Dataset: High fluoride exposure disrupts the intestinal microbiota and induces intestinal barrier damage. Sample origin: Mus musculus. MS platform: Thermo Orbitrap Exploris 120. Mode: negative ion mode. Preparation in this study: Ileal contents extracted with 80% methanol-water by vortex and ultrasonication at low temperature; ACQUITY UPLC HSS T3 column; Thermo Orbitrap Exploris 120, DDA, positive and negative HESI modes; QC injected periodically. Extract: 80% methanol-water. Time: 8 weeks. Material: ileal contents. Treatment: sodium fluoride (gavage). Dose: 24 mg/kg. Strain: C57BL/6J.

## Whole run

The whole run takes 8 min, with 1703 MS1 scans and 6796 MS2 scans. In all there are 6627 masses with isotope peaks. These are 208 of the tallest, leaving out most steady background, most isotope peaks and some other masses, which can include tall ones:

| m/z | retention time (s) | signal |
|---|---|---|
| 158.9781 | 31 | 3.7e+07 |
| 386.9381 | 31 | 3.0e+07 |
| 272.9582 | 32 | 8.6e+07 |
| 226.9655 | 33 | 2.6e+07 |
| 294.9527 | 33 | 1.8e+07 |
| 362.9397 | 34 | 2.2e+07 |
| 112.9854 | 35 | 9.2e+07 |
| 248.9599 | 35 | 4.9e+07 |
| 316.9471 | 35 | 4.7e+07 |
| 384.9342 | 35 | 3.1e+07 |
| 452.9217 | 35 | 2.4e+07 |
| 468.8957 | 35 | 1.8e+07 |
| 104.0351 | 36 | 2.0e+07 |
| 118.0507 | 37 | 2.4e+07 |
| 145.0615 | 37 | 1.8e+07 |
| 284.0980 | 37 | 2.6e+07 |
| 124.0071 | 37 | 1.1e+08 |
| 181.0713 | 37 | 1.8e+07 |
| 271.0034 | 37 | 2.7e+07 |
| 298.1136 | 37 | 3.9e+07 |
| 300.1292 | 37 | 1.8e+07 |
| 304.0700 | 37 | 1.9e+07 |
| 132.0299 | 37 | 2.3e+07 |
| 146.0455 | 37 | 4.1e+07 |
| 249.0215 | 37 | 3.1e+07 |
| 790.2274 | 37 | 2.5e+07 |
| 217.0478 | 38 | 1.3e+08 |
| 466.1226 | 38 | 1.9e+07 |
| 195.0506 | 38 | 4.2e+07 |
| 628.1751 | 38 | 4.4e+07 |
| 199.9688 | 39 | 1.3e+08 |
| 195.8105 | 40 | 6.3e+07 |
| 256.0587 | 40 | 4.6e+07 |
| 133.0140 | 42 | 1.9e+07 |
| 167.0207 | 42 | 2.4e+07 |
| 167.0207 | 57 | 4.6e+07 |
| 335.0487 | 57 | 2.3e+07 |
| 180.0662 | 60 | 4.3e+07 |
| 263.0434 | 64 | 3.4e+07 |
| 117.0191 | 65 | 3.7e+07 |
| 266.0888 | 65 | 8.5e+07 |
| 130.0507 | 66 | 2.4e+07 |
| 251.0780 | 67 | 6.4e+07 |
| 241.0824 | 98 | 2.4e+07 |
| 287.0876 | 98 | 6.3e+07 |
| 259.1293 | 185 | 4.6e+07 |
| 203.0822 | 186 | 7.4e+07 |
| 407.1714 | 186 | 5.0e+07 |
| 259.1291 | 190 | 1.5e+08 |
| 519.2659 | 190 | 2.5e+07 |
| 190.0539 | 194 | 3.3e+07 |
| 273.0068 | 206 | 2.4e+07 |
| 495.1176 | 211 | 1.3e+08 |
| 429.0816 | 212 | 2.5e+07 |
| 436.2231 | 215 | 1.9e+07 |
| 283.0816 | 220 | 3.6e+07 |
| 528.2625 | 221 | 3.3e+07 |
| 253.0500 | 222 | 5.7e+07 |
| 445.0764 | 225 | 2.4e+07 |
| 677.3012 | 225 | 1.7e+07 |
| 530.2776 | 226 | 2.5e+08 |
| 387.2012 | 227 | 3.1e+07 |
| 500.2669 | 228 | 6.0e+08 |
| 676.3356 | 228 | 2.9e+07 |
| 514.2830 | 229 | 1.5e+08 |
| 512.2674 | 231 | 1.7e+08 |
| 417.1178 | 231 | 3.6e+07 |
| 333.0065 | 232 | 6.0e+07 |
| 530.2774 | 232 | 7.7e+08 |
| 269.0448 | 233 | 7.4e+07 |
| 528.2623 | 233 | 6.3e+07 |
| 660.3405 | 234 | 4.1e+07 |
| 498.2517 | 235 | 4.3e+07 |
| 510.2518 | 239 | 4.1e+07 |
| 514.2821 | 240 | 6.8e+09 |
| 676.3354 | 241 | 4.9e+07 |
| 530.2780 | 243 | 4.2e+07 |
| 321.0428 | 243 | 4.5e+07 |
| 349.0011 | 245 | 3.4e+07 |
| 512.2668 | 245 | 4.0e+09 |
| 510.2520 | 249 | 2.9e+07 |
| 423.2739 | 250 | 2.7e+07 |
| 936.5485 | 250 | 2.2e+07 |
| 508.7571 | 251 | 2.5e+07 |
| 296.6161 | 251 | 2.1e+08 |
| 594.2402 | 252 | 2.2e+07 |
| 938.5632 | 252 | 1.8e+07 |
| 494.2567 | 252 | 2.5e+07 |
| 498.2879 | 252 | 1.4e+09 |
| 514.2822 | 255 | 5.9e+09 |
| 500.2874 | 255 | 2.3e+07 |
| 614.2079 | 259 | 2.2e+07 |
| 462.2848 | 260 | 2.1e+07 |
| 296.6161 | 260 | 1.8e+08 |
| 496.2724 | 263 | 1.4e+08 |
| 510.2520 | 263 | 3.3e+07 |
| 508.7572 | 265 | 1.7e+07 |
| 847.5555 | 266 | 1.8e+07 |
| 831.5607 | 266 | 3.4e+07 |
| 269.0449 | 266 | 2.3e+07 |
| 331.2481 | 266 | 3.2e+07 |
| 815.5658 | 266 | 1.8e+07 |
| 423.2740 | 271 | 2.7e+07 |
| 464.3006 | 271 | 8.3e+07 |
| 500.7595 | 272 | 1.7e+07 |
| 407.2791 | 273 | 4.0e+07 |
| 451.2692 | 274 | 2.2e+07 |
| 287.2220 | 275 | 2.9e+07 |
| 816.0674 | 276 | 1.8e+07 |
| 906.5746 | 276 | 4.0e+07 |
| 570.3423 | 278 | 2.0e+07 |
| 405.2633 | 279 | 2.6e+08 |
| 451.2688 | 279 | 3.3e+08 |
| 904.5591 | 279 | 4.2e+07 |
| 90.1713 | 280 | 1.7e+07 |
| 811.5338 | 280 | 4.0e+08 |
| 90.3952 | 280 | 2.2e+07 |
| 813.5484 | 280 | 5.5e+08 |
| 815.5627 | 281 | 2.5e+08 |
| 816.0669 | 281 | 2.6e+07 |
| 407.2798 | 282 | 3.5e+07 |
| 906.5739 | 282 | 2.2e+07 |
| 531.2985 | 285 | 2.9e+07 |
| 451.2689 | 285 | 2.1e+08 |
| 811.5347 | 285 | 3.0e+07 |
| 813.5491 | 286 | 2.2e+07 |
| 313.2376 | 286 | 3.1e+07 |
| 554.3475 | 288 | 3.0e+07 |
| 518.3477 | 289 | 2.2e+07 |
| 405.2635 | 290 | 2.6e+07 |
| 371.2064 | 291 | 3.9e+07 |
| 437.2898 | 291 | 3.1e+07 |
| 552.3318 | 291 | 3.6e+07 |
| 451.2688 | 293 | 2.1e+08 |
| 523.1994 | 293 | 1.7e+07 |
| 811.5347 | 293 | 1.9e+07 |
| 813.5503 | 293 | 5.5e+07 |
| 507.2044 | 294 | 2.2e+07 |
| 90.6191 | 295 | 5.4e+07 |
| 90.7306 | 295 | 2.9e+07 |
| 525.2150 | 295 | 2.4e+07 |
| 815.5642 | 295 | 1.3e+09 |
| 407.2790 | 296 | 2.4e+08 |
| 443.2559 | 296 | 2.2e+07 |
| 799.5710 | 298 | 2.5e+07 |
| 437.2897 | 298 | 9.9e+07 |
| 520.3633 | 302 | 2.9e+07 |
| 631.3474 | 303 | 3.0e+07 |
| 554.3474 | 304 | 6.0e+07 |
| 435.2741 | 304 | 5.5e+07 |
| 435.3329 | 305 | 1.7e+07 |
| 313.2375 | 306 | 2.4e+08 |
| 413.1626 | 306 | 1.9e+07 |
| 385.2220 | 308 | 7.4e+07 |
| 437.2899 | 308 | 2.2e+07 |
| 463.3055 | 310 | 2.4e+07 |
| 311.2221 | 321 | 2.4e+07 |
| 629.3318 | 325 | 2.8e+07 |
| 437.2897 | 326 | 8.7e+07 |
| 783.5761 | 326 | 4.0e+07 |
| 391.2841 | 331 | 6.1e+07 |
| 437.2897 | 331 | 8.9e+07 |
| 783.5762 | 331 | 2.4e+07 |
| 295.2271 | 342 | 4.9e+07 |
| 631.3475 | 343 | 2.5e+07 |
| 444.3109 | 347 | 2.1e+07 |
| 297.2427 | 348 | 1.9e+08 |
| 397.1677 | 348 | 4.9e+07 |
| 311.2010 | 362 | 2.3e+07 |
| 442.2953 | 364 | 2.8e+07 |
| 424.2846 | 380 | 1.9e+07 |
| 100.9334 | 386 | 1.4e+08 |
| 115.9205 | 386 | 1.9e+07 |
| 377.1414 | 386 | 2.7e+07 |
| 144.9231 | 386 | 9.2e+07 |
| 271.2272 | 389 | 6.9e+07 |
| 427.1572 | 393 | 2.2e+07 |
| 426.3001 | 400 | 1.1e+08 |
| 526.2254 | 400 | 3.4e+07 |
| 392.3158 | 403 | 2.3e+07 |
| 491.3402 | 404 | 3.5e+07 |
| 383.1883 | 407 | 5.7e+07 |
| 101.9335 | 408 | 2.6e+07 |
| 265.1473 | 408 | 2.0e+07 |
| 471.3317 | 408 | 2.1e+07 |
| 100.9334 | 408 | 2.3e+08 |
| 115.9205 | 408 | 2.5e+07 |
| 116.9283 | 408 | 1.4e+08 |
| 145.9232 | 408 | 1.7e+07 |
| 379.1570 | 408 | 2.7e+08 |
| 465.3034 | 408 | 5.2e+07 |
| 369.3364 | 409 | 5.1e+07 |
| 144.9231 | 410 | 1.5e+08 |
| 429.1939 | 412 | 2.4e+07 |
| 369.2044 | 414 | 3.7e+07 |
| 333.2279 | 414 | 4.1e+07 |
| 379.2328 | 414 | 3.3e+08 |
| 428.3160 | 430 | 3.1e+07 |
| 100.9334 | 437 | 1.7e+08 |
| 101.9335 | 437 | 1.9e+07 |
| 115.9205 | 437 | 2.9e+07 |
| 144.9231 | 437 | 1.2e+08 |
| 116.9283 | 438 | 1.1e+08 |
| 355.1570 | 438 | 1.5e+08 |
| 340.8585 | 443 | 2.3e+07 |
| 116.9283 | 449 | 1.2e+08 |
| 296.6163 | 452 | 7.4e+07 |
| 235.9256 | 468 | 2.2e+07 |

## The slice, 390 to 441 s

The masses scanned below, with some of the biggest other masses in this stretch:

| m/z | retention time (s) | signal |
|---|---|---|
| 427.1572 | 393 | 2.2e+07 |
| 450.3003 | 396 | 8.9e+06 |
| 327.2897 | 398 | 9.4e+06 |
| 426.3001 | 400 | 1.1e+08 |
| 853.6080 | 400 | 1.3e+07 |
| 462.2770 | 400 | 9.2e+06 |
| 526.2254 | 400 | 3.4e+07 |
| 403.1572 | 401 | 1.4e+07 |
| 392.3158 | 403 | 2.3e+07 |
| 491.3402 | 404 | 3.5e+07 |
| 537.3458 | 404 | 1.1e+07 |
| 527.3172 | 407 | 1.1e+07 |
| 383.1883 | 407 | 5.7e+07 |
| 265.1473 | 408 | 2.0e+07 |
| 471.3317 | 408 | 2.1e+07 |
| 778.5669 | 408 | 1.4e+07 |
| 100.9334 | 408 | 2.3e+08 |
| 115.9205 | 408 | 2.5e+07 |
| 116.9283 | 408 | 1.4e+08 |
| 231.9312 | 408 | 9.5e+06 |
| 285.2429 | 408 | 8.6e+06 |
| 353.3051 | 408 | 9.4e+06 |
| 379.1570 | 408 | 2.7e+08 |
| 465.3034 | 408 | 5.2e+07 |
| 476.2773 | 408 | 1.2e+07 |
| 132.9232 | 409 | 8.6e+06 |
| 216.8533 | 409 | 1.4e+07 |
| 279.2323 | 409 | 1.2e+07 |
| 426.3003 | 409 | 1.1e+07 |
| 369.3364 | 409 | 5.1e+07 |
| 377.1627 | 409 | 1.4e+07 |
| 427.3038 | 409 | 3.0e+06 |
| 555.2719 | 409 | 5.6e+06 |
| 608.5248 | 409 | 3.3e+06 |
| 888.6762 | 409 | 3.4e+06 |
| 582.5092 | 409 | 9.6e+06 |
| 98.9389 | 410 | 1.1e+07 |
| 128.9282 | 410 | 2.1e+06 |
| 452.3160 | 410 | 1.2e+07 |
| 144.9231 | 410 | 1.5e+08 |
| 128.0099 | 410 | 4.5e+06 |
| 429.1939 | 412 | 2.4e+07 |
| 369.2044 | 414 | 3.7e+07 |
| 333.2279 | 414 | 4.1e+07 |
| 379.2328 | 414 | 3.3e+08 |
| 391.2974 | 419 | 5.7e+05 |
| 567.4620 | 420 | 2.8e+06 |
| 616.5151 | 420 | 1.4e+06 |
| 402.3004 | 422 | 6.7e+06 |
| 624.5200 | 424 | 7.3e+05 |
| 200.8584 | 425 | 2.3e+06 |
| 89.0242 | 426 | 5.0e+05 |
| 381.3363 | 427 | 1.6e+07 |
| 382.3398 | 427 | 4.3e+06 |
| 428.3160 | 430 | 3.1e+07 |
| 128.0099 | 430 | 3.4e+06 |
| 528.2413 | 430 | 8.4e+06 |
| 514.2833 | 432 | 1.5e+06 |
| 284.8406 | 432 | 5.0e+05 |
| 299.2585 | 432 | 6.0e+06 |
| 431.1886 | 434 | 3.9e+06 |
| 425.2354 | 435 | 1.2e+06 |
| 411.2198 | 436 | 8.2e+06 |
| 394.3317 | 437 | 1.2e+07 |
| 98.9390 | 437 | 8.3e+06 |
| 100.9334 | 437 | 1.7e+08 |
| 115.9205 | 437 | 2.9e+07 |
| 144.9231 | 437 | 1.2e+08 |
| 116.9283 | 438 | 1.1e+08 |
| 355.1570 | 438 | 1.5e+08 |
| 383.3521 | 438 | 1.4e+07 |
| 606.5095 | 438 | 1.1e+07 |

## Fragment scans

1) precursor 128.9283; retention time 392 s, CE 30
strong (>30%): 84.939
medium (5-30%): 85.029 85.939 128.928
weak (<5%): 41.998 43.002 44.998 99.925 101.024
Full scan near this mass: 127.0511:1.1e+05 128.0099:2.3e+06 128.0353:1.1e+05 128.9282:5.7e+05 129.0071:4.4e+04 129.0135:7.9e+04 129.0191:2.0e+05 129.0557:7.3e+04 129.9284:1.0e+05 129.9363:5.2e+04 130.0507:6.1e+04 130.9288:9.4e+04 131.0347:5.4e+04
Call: Likely inorganic or metal-containing ion. Confidence 0.80.

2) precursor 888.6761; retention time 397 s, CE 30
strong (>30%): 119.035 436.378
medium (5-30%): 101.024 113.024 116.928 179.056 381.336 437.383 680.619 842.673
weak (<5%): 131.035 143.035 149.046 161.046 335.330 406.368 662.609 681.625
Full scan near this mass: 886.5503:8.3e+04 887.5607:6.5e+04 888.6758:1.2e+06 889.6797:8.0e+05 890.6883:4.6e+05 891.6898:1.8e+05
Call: Peaks explained: 842.673 C48H92NO10-, 680.619 C42H82NO5-, 436.378 C27H50NO3-, 119.035 C4H7O4-, 113.024 C5H5O3-, 101.024 C4H5O3-. Ion formula C49H94NO12-; adduct and structure open. Confidence 0.99.

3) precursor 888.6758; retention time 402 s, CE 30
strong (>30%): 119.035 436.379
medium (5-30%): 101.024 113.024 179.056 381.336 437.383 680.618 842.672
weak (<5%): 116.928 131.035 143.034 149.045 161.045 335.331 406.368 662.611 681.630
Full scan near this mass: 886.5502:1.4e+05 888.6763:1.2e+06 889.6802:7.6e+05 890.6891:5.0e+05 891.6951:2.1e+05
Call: Ion formula C49H94NO12-; adduct and structure open. Confidence 0.99.

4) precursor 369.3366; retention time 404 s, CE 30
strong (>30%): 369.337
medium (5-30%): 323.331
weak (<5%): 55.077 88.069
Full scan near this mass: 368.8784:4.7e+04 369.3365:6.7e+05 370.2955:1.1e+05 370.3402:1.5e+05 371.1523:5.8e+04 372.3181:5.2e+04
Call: Ion formula C23H45O3-; adduct and structure open. Confidence 0.99. Likely class: Fatty Acyls.

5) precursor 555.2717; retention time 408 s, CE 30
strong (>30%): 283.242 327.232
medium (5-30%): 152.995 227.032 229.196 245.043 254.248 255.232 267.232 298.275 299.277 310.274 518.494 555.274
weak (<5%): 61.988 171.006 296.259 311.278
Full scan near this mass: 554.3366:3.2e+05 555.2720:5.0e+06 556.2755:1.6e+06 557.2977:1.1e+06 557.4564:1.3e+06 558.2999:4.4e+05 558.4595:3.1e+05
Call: LPG 22:6, C28H45O9P, [M-H]-; lysophosphatidylglycerol by its class-specific fragments.

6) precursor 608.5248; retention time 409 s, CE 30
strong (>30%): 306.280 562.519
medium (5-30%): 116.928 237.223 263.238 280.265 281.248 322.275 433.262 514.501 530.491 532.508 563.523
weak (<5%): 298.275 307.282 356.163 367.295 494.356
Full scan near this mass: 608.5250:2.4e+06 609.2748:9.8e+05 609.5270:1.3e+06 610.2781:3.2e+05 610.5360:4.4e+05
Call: Assigned product ions: 562.519 C36H68NO3-, 306.280 C20H36NO-, 263.238 C18H31O-. Ion formula C37H70NO5-; adduct and structure open. Confidence 1.00. Likely class: Sphingolipids.

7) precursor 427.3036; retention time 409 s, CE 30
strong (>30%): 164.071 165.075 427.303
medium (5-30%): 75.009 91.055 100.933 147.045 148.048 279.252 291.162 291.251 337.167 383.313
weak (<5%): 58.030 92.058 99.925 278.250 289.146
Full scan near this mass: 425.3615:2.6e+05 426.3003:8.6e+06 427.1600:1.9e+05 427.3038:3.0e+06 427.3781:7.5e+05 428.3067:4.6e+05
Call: A weak lead: FA 18:2 amide of phenylalanine, C27H41NO3, [M-H]-. What was isolated is the M+1 isotope of that ion. Confidence 0.55.

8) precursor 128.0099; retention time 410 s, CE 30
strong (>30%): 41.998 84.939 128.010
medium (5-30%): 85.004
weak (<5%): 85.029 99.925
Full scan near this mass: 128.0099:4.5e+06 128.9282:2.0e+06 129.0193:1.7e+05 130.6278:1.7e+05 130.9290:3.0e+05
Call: Peaks explained: 85.004 C2HN2O2-, 41.998 CNO-. Ion formula C3H2N3O3-; adduct and structure open. Confidence 1.00.

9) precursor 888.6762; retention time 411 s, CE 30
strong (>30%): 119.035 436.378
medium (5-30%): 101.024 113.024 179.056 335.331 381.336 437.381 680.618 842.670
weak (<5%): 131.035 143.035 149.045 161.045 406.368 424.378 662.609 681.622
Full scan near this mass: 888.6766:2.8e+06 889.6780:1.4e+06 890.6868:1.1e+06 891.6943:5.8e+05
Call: Fragment formulas: 436.378 C27H50NO3-, 119.035 C4H7O4-, 101.024 C4H5O3-. Ion formula C49H94NO12-; adduct and structure open. Confidence 0.99.

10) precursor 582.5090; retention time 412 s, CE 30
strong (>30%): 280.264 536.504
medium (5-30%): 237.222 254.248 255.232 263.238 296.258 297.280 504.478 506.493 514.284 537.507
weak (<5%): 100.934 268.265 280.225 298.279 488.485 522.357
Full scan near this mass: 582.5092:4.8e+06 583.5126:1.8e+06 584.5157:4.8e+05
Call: Assigned ions: 536.504 C34H66NO3-, 506.493 C33H64NO2-, 297.280 C19H37O2-, 280.264 C18H34NO-, 254.248 C16H32NO-, 237.222 C16H29O-. Ion formula C35H68NO5-; adduct and structure open. Confidence 1.00. Likely class: Sphingolipids.

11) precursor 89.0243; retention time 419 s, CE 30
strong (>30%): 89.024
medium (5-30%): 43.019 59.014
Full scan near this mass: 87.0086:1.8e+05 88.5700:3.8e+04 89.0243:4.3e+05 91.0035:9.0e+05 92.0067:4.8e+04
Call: Fragments: 59.014 C2H3O2-, 43.019 C2H3O-. Ion formula C3H5O3-; adduct and structure open. Possibly formed in the source. Confidence 1.00.

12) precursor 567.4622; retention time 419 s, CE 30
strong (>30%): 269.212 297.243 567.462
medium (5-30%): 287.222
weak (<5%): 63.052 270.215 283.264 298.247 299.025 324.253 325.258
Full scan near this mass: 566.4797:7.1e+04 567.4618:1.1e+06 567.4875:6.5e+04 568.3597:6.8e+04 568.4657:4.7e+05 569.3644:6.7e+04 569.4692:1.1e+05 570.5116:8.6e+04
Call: Ion formula C34H63O6-; adduct and structure open. Confidence 0.99.

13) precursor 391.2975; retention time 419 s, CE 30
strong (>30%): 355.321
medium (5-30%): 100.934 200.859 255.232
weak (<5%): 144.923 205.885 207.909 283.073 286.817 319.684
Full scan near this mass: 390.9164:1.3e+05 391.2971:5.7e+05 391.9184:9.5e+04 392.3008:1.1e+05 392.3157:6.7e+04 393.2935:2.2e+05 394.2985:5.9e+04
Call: Likely formula C22H44O3 ([M+Cl]-, ion C22H44ClO3-). This ion alone may not settle the call. Confidence 0.82.

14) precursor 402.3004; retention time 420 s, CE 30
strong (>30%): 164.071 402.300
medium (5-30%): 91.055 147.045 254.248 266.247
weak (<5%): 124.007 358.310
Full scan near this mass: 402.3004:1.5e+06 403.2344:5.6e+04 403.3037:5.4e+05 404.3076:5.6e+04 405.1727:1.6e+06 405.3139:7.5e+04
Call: Fragments: 254.248 C16H32NO-, 164.071 C9H10NO2-. [M-H]- of C25H41NO3: Phe-C16:0, CCCCCCCCCCCCCCCC(=O)NC(Cc1ccccc1)C(=O)O, or an isomer much like it. Confidence 0.95. Likely class: Carboxylic acids and derivatives.

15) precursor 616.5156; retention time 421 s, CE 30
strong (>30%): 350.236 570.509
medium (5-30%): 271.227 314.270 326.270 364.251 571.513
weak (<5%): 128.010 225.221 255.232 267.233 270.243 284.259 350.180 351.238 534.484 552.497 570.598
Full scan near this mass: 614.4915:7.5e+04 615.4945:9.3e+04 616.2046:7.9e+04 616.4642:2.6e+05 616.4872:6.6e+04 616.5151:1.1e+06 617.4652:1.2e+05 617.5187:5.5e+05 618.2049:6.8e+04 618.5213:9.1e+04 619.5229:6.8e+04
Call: Assigned ions: 570.509 C34H68NO5-, 326.270 C19H36NO3-, 271.227 C16H31O3-. Ion formula C35H70NO7-; adduct and structure open. Confidence 0.99. Likely class: Sphingolipids.

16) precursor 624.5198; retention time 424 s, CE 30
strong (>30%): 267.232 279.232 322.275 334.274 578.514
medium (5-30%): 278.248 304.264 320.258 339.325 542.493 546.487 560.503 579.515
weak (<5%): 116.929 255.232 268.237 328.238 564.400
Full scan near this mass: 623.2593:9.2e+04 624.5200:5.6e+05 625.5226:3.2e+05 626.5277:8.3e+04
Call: Fragments: 578.514 C36H68NO4-, 542.493 C36H64NO2-, 334.274 C21H36NO2-, 322.275 C20H36NO2-, 279.232 C18H31O2-, 267.232 C17H31O2-. Ion formula C37H70NO6-; adduct and structure open. Confidence 0.99.

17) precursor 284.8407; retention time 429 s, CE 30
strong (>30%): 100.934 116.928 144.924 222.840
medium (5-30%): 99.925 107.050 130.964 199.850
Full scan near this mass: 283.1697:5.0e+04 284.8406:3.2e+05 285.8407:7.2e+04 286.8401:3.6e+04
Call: Likely inorganic or metal-containing ion. Confidence 0.80.

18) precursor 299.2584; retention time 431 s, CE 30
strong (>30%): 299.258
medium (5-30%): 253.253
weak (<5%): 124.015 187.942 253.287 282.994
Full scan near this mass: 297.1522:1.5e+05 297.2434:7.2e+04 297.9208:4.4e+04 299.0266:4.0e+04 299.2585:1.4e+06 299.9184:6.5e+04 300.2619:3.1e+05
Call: Ion formula C18H35O3-; adduct and structure open. Confidence 1.00. Likely class: Fatty Acyls.

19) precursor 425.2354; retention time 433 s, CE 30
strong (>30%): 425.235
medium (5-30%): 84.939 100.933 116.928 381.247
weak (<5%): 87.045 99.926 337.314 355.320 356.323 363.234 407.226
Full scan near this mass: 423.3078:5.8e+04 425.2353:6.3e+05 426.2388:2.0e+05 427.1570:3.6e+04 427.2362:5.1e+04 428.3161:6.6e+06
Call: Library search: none. Formula: undetermined. Losses from the precursor: H2O to 407.226, CO2 to 381.247.

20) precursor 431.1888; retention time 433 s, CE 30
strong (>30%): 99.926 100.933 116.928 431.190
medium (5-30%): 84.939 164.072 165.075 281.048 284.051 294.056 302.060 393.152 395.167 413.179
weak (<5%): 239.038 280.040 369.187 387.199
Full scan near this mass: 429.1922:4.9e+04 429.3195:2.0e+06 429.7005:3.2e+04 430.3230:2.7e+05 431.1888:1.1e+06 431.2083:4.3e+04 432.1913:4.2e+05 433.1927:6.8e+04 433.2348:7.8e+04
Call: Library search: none. Formula: undetermined. Losses from the precursor: H2O to 413.179, 2 H2O to 395.167.

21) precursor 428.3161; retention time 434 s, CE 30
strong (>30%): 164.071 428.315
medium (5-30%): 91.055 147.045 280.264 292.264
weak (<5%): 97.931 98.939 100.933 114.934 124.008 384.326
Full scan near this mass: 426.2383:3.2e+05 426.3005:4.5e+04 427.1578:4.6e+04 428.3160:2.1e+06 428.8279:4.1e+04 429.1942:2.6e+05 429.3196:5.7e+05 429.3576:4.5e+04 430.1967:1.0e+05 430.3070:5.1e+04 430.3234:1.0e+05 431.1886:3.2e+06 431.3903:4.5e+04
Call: Assigned ions: 384.326 C26H42NO-, 292.264 C19H34NO-, 280.264 C18H34NO-, 164.071 C9H10NO2-, 147.045 C9H7O2-, 91.055 C7H7-. Ion formula C27H42NO3-; adduct and structure open. Confidence 1.00.

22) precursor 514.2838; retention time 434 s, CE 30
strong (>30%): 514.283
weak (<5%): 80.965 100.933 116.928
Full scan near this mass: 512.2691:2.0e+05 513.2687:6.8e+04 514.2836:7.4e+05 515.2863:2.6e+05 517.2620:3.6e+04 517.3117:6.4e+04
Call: Ion formula probably C26H44NO7S-. This scan alone may not settle the call.

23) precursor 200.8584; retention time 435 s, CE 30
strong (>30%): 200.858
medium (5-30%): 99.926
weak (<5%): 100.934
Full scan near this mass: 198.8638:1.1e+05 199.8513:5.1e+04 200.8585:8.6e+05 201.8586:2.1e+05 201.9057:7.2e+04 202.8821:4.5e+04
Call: Likely inorganic or metal-containing ion. This scan alone may not settle the call. Confidence 0.72.

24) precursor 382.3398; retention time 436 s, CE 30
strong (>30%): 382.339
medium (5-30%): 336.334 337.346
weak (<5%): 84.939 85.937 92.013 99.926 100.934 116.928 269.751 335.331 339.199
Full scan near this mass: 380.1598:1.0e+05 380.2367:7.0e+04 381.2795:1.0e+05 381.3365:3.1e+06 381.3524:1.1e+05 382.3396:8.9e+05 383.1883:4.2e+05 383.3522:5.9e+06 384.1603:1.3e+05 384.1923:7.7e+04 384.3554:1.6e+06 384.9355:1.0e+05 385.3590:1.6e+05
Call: Ion formula C24H45O3-; adduct and structure open. What was isolated is the M+1 isotope of that ion.

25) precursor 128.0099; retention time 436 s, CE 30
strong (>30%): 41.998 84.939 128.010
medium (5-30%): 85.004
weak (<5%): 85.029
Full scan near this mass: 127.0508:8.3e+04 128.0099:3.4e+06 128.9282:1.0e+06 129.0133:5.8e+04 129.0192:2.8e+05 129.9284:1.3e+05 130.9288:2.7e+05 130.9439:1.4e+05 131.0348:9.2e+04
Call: Assigned ions: 85.004 C2HN2O2-, 41.998 CNO-. Ion formula C3H2N3O3-; adduct and structure open. Confidence 1.00.

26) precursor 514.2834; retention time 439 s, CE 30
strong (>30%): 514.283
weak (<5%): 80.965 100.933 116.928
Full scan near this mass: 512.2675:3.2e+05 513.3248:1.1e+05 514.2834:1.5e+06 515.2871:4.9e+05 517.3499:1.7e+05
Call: Ion formula probably C26H44NO7S-. This scan alone may not settle the call.

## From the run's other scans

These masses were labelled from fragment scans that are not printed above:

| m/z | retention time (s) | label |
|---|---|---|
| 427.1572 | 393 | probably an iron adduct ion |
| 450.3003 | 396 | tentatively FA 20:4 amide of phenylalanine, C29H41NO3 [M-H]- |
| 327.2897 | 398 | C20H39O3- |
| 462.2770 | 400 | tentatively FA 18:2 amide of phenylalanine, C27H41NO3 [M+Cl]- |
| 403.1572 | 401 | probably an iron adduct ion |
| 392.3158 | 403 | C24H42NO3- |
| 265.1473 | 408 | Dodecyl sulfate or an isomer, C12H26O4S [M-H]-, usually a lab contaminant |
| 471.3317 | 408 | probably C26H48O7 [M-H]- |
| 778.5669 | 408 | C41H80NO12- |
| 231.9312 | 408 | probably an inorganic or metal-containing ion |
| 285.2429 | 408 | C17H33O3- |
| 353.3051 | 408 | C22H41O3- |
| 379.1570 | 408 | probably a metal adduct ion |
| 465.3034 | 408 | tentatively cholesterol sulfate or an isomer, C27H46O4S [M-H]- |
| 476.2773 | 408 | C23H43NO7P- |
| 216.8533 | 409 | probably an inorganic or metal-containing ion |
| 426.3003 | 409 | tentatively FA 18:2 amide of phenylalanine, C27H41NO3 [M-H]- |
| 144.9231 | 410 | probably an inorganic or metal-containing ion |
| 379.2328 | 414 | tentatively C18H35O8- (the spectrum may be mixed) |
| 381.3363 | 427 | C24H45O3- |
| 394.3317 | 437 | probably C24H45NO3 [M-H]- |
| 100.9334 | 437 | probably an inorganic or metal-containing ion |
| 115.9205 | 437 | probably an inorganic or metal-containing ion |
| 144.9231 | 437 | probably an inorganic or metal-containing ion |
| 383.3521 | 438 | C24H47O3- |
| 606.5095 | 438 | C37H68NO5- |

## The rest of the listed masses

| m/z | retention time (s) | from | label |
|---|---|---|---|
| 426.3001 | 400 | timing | probably [M-H]- of the molecule that gives 462.2770 (tentatively FA 18:2 amide of phenylalanine) |
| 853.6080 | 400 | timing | probably [2M-H]- of the molecule that gives 462.2770 (tentatively FA 18:2 amide of phenylalanine) |
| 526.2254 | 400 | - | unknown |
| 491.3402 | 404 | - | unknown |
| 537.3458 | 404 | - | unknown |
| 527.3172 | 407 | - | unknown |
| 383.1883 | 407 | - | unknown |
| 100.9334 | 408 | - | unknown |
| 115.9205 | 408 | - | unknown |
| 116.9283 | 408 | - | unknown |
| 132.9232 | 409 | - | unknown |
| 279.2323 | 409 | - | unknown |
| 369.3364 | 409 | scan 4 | C23H45O3- |
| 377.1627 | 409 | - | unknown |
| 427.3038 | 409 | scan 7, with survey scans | probably an isotope peak of 426.3003 |
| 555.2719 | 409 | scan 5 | LPG 22:6, C28H45O9P [M-H]- |
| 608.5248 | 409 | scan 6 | C37H70NO5- |
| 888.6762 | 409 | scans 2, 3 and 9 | C49H94NO12- |
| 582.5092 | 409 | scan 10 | C35H68NO5- |
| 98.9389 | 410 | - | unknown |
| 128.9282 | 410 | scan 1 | probably an inorganic or metal-containing ion |
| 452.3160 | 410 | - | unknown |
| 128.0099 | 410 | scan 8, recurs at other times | C3H2N3O3- (perhaps background, or a peak's tail) |
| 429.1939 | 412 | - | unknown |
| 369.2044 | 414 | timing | probably [M+Cl]- of the molecule that gives 379.2328 (tentatively C17H34O6) |
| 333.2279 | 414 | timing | probably [M-H]- of the molecule that gives 379.2328 (tentatively C17H34O6) |
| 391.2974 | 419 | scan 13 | probably C22H44O3 [M+Cl]- |
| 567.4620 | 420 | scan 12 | C34H63O6- |
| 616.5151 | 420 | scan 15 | C35H70NO7- |
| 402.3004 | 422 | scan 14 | Phe-C16:0 or an isomer, C25H41NO3 [M-H]- |
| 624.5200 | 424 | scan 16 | C37H70NO6- |
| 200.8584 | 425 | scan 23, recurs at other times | probably an inorganic or metal-containing ion (perhaps background, or a peak's tail) |
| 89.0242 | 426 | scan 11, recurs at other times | C3H5O3- (perhaps background, or a peak's tail) |
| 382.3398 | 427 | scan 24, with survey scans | probably an isotope peak of 381.3363 |
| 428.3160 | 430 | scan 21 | C27H42NO3- |
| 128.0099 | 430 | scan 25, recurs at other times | C3H2N3O3- (perhaps background, or a peak's tail) |
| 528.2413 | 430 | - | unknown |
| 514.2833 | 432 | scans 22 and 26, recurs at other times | tentatively C26H44NO7S- (perhaps background, or a peak's tail) |
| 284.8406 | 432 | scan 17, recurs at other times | probably an inorganic or metal-containing ion (perhaps background, or a peak's tail) |
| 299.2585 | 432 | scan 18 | C18H35O3- |
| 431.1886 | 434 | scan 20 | unknown |
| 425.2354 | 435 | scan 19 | unknown |
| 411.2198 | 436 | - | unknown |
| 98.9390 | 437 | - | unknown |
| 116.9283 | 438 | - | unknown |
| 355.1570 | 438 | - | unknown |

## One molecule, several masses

- At 400 s, 3 masses probably come from one molecule, tentatively FA 18:2 amide of phenylalanine (C27H41NO3): 462.2770 [M+Cl]-, 426.3001 [M-H]- and 853.6080 [2M-H]-.
- At 414 s, 3 masses probably come from one molecule, C17H34O6: 379.2328 [M+HCOO]-, 333.2279 [M-H]- and 369.2044 [M+Cl]-.